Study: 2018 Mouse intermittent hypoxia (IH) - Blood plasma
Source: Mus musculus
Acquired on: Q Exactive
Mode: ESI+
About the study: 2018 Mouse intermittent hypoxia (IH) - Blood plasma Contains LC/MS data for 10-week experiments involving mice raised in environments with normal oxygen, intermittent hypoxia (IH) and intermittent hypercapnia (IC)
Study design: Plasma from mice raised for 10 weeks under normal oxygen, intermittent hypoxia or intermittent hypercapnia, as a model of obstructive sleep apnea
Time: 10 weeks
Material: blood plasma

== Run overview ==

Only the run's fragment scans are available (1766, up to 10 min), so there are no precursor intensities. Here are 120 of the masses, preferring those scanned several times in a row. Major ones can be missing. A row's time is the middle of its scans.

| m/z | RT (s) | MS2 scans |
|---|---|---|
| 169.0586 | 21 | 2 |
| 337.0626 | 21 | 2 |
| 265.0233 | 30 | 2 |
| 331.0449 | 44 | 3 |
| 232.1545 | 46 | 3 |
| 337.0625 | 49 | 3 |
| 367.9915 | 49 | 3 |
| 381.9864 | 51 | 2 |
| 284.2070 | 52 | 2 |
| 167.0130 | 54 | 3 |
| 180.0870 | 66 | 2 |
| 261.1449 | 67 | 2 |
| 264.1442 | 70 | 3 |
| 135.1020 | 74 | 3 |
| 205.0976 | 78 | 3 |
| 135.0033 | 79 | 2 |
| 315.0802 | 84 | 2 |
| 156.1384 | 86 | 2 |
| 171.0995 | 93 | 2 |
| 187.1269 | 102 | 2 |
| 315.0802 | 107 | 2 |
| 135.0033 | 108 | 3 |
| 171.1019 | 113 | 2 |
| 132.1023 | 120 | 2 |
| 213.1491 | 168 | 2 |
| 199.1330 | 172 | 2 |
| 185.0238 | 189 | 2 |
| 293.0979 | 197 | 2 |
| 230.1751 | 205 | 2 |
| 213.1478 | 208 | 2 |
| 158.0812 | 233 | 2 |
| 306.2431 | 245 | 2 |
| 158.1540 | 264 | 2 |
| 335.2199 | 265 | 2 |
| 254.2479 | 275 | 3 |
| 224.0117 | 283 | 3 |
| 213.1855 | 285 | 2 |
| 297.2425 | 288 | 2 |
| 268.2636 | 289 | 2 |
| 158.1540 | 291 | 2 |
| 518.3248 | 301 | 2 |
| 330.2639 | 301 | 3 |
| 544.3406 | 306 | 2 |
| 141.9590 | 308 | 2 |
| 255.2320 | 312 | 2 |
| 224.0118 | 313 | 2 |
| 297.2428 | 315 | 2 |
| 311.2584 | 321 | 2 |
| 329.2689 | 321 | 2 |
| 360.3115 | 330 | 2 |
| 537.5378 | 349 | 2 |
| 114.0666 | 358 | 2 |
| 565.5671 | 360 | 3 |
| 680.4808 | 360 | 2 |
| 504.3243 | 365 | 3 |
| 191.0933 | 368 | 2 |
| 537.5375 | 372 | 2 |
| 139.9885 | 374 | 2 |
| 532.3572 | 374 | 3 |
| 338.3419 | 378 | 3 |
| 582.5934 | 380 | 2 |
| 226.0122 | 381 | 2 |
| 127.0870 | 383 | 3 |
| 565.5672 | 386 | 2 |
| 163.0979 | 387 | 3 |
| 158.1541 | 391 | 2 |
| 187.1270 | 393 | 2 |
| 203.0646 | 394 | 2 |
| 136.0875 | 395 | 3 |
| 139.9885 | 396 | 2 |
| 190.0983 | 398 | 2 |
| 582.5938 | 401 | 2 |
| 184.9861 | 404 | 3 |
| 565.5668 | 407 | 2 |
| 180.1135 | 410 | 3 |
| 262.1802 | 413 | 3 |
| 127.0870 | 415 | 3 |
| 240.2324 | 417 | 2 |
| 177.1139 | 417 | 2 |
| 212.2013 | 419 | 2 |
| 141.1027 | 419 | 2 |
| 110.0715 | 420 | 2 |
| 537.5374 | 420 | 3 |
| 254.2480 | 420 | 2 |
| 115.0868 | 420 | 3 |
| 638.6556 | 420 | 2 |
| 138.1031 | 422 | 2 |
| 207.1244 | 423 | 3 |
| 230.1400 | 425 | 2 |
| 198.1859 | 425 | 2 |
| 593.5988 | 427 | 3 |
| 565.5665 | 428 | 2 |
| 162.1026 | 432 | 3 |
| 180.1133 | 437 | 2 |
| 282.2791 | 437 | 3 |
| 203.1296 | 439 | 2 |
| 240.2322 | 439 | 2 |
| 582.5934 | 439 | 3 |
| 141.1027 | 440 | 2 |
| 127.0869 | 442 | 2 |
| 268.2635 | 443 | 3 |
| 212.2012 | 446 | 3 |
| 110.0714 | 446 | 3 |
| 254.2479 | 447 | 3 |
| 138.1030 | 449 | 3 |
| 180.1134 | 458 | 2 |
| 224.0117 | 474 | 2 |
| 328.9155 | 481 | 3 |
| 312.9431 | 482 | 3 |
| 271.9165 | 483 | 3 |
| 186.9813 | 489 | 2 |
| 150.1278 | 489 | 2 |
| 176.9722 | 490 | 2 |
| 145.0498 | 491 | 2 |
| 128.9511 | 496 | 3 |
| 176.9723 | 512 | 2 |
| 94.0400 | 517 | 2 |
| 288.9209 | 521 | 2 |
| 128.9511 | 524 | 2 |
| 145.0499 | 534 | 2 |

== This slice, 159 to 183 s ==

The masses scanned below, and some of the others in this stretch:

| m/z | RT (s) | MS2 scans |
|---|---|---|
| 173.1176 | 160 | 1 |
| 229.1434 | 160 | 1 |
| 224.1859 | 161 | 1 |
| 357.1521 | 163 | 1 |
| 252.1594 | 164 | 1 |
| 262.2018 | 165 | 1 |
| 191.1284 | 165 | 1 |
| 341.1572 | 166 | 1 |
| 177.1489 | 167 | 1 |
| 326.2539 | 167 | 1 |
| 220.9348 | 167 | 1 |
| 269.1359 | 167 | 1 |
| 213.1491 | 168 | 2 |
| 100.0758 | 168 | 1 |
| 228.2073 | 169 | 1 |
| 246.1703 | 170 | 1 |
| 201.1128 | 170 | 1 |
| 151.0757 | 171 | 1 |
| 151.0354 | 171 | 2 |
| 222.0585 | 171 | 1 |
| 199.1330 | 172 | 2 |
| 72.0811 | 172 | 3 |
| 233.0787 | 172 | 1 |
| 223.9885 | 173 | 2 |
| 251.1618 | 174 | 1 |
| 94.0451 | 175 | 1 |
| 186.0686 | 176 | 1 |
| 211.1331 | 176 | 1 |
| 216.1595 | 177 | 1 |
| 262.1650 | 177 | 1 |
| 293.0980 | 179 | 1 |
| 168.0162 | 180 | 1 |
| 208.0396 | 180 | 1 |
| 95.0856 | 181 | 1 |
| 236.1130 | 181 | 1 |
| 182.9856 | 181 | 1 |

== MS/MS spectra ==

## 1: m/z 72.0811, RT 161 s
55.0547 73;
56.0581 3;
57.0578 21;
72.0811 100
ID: Best ion formula, uncertain: C4H10N+.
Peaks: 55.0547 C4H7+ | 72.0811 C4H10N+ precursor

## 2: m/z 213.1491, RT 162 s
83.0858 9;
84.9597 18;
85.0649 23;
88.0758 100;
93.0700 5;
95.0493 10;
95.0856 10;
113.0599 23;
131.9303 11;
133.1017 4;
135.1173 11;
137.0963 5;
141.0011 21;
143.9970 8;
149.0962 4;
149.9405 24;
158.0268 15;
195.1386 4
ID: Likely formula C12H20O3 ([M+H]+, ion C12H21O3+). Some main peaks are unassigned, so the spectrum may be mixed.

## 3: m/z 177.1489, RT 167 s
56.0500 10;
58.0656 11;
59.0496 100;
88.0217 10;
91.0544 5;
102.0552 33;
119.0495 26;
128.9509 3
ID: Likely formula C9H20O3 ([M+H]+, ion C9H21O3+). Class: Organooxygen compounds.
Peaks: 59.0496 C3H7O+
Possible structures for C9H20O3 [M+H]+ (probability): 1-(1-propoxypropan-2-yloxy)propan-2-ol, CCCOCC(C)OCC(C)O (0.21) | none of these (0.79)

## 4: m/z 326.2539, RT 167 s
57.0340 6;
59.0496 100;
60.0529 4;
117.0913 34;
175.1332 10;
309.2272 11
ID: Likely PPG (5), CC(O)COC(C)COC(C)COC(C)COC(C)CO (C15H32O6, [M+NH4]+). Class: Organooxygen compounds.
Peaks: 57.0340 C3H5O+ | 59.0496 C3H7O+ | 117.0913 C6H13O2+ | 175.1332 C9H19O3+ | 309.2272 C15H33O6+
Possible structures for C15H32O6 [M+NH4]+ (probability): PPG (5), CC(O)COC(C)COC(C)COC(C)COC(C)CO (0.71) | OCCCOCCCOCCCOCCCOCCCO (0.09) | CC(O)COCC(C)OC(C)COCC(C)OC(C)CO (0.03) | none of these (0.17)

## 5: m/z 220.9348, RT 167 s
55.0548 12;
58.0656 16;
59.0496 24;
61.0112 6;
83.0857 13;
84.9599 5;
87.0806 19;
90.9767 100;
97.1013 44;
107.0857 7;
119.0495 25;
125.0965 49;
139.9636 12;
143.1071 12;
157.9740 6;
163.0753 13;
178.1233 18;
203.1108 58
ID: Unassigned.

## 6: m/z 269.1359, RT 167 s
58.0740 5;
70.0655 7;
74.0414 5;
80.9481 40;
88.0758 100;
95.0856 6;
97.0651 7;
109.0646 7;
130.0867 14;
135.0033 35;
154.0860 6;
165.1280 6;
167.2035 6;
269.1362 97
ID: Fragments with one fitting formula: 130.0867 C6H12NO2+, 97.0651 C6H9O+, 95.0856 C7H11+, 88.0758 C4H10NO+, 70.0655 C4H8N+.

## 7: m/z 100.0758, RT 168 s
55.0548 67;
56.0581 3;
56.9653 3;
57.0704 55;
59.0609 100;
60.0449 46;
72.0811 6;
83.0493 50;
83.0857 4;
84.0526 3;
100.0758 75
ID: Likely formula C5H9NO ([M+H]+, ion C5H10NO+).
Peaks: 55.0548 C4H7+ | 57.0704 C4H9+ | 60.0449 C2H6NO+ | 72.0811 C4H10N+ | 83.0493 C5H7O+ | 100.0758 C5H10NO+ precursor
Possible structures for C5H9NO [M+H]+ (probability): 2-methylbut-2-enamide, CC=C(C)C(N)=O (0.18) | none of these (0.82)

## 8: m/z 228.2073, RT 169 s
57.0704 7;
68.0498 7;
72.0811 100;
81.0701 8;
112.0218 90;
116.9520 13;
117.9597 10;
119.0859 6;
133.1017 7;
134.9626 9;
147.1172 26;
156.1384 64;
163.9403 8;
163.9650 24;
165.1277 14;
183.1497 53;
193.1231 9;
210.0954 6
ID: Best ion formula, uncertain: C12H26N3O+. The call may need more than this one scan.
Peaks: 57.0704 C4H9+ | 68.0498 C4H6N+ | 72.0811 C4H10N+ | 81.0701 C6H9+ | 119.0859 C9H11+ | 156.1384 C9H18NO+ | 183.1497 C10H19N2O+

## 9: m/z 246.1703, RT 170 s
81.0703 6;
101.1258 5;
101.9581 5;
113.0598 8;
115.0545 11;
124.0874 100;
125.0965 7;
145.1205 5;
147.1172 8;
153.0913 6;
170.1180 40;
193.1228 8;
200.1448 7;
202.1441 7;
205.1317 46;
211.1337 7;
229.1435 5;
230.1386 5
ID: Ion formula C12H24NO4+; adduct and structure open.

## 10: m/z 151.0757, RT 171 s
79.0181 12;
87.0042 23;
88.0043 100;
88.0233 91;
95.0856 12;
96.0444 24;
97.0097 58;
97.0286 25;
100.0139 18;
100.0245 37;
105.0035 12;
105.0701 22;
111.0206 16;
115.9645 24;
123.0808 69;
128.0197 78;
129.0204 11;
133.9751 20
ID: Best ion formula, uncertain: C9H11O2+. Some main peaks are unassigned, so the spectrum may be mixed.

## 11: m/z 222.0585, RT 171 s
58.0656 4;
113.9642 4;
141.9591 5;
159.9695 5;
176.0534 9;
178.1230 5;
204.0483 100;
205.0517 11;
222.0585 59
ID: Likely formula C11H11NO2S ([M+H]+, ion C11H12NO2S+).
Peaks: 58.0656 C3H8N+ | 176.0534 C10H10NS+ | 204.0483 C11H10NOS+ | 222.0585 C11H12NO2S+ precursor

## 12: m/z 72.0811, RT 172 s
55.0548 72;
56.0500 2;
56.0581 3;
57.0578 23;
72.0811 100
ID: Ion formula C4H10N+; adduct and structure open.
Peaks: 55.0548 C4H7+ | 72.0811 C4H10N+ precursor

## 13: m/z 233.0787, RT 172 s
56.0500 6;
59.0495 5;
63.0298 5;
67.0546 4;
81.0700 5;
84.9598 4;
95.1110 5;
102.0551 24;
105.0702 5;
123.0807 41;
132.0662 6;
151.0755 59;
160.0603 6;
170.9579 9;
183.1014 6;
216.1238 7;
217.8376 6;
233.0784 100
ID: Best ion formula, uncertain: C11H14NaO4+.
Peaks: 59.0495 C3H7O+ | 67.0546 C5H7+ | 81.0700 C6H9+ | 105.0702 C8H9+ | 123.0807 C8H11O+ | 151.0755 C9H11O2+ | 233.0784 C11H14NaO4+ precursor
Possible structures for C11H14O4 [M+Na]+ (probability): COc1ccc(CCC(=O)O)cc1OC (0.32) | none of these (0.68)

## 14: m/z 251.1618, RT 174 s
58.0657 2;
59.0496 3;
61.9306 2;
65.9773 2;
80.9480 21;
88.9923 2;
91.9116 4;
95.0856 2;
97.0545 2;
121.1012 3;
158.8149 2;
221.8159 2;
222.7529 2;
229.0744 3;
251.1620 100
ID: Fragments with one fitting formula: 95.0856 C7H11+, 59.0496 C3H7O+, 58.0657 C3H8N+.

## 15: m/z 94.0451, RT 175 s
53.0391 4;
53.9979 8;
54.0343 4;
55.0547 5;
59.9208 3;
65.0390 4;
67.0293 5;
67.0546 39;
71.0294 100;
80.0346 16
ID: Unassigned.

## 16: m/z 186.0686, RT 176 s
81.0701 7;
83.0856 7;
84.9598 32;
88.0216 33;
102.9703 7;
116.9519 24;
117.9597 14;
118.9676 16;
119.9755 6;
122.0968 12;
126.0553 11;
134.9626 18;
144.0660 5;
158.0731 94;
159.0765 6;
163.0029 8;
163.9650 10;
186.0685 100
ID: Precursor loses CO to 158.0731. Fragments with one fitting formula: 122.0968 C8H12N+, 83.0856 C6H11+, 81.0701 C6H9+.

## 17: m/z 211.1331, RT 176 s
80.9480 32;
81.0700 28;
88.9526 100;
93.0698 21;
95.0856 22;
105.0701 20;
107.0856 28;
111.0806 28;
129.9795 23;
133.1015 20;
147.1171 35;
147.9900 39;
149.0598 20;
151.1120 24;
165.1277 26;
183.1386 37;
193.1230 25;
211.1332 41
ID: Ion formula C12H19O3+; adduct and structure open.
Peaks: 81.0700 C6H9+ | 93.0698 C7H9+ | 95.0856 C7H11+ | 105.0701 C8H9+ | 107.0856 C8H11+ | 111.0806 C7H11O+ | 133.1015 C10H13+ | 147.1171 C11H15+ | 149.0598 C9H9O2+ | 151.1120 C10H15O+ | 165.1277 C11H17O+ | 183.1386 C11H19O2+ | 193.1230 C12H17O2+ | 211.1332 C12H19O3+ precursor
Possible structures for C12H18O3 [M+H]+ (probability): Jasmonic acid, CCC=CCC1C(=O)CCC1CC(=O)O (0.26) | none of these (0.74)

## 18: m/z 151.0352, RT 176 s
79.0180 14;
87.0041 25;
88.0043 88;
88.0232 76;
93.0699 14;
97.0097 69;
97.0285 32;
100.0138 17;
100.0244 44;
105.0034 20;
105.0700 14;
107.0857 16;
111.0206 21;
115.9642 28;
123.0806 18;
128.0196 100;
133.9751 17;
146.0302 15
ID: Fragments with one fitting formula: 97.0285 C5H5O2+.

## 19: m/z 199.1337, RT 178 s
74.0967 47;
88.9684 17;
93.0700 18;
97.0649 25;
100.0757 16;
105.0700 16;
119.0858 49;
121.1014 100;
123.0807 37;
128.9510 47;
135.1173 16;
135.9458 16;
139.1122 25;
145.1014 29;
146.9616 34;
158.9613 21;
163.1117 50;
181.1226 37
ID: Likely formula C11H18O3 ([M+H]+, ion C11H19O3+). A better scan would help confirm this.
Peaks: 93.0700 C7H9+ | 97.0649 C6H9O+ | 105.0700 C8H9+ | 119.0858 C9H11+ | 121.1014 C9H13+ | 123.0807 C8H11O+ | 135.1173 C10H15+ | 139.1122 C9H15O+ | 145.1014 C11H13+ | 163.1117 C11H15O+ | 181.1226 C11H17O2+

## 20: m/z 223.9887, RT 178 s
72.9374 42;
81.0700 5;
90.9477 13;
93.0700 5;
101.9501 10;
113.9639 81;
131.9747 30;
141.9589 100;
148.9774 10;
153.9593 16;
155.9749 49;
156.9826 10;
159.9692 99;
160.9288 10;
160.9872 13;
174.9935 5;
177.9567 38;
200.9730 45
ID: Likely inorganic or metal-containing ion.

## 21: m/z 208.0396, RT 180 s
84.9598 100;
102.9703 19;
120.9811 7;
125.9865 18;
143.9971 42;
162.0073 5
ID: Reads as calcium adduct ion (CaC7H10N3O2+).

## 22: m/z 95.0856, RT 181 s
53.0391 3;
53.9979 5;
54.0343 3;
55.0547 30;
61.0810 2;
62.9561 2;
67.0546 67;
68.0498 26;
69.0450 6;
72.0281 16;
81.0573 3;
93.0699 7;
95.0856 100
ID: Ion formula C7H11+; adduct and structure open. A better scan would help confirm this.
Peaks: 53.0391 C4H5+ | 55.0547 C4H7+ | 67.0546 C5H7+ | 95.0856 C7H11+ precursor
Possible structures for C7H12O [M+H-H2O]+ (probability): 2E,4Z-Heptadien-1-ol, CCC=CC=CCO (0.12) | none of these (0.88)

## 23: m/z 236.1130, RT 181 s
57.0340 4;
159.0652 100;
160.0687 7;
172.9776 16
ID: Likely triacetin, CC(=O)OCC(COC(C)=O)OC(C)=O (C9H14O6, [M+NH4]+).
Peaks: 159.0652 C7H11O4+
Possible structures for C9H14O6 [M+NH4]+ (probability): triacetin, CC(=O)OCC(COC(C)=O)OC(C)=O (0.82) | 1,1-diacetyloxypropan-2-yl acetate, CC(=O)OC(C)C(OC(C)=O)OC(C)=O (0.04) | none of these (0.14)

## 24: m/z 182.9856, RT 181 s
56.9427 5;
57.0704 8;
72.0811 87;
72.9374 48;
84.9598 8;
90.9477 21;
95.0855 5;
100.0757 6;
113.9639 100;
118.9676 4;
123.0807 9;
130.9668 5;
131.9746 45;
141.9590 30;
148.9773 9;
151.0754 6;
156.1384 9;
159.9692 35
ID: Reads as iron adduct ion (FeC5H7N2O2+).

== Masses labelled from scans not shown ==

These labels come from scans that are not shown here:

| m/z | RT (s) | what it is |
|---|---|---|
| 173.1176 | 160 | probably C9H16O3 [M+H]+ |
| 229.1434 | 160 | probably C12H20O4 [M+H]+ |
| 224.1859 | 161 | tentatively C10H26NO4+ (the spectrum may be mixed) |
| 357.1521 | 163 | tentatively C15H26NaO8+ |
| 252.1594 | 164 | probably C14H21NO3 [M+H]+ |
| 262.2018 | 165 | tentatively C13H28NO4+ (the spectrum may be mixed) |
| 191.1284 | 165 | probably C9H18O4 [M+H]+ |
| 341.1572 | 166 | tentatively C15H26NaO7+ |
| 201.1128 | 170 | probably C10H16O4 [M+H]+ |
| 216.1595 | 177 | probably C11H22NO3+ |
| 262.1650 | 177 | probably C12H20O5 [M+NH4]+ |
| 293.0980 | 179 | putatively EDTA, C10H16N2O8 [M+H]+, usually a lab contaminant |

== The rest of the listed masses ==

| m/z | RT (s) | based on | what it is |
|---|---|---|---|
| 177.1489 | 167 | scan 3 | probably C9H20O3 [M+H]+ |
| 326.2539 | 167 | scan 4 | likely PPG (5), C15H32O6 [M+NH4]+, usually a lab contaminant |
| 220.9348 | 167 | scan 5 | not assigned |
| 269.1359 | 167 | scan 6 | not assigned |
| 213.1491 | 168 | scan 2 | probably C12H20O3 [M+H]+ (the spectrum may be mixed) |
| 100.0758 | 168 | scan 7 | probably C5H9NO [M+H]+ |
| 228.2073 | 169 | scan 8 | tentatively C12H26N3O+ |
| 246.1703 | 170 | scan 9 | probably C12H24NO4+ |
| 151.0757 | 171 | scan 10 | tentatively C9H11O2+ (the spectrum may be mixed) |
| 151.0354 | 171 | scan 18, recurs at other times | not assigned (perhaps background, or a peak's tail) |
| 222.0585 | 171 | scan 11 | probably C11H11NO2S [M+H]+ |
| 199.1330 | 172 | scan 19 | probably C11H18O3 [M+H]+ |
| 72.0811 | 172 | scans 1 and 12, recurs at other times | tentatively C4H10N+ (perhaps background, or a peak's tail) |
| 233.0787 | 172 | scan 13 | tentatively C11H14NaO4+ |
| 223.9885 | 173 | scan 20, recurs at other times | probably an inorganic or metal-containing ion (perhaps background, or a peak's tail) |
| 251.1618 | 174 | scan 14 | not assigned |
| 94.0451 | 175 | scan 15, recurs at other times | not assigned (perhaps background, or a peak's tail) |
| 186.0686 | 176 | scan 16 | not assigned |
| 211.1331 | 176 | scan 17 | C12H19O3+ |
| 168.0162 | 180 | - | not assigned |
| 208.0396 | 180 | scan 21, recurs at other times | probably a calcium adduct ion (perhaps background, or a peak's tail) |
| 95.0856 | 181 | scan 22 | probably C7H11+ |
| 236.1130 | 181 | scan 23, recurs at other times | likely triacetin, C9H14O6 [M+NH4]+ (perhaps background, or a peak's tail) |
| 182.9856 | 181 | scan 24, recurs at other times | probably an iron adduct ion (perhaps background, or a peak's tail) |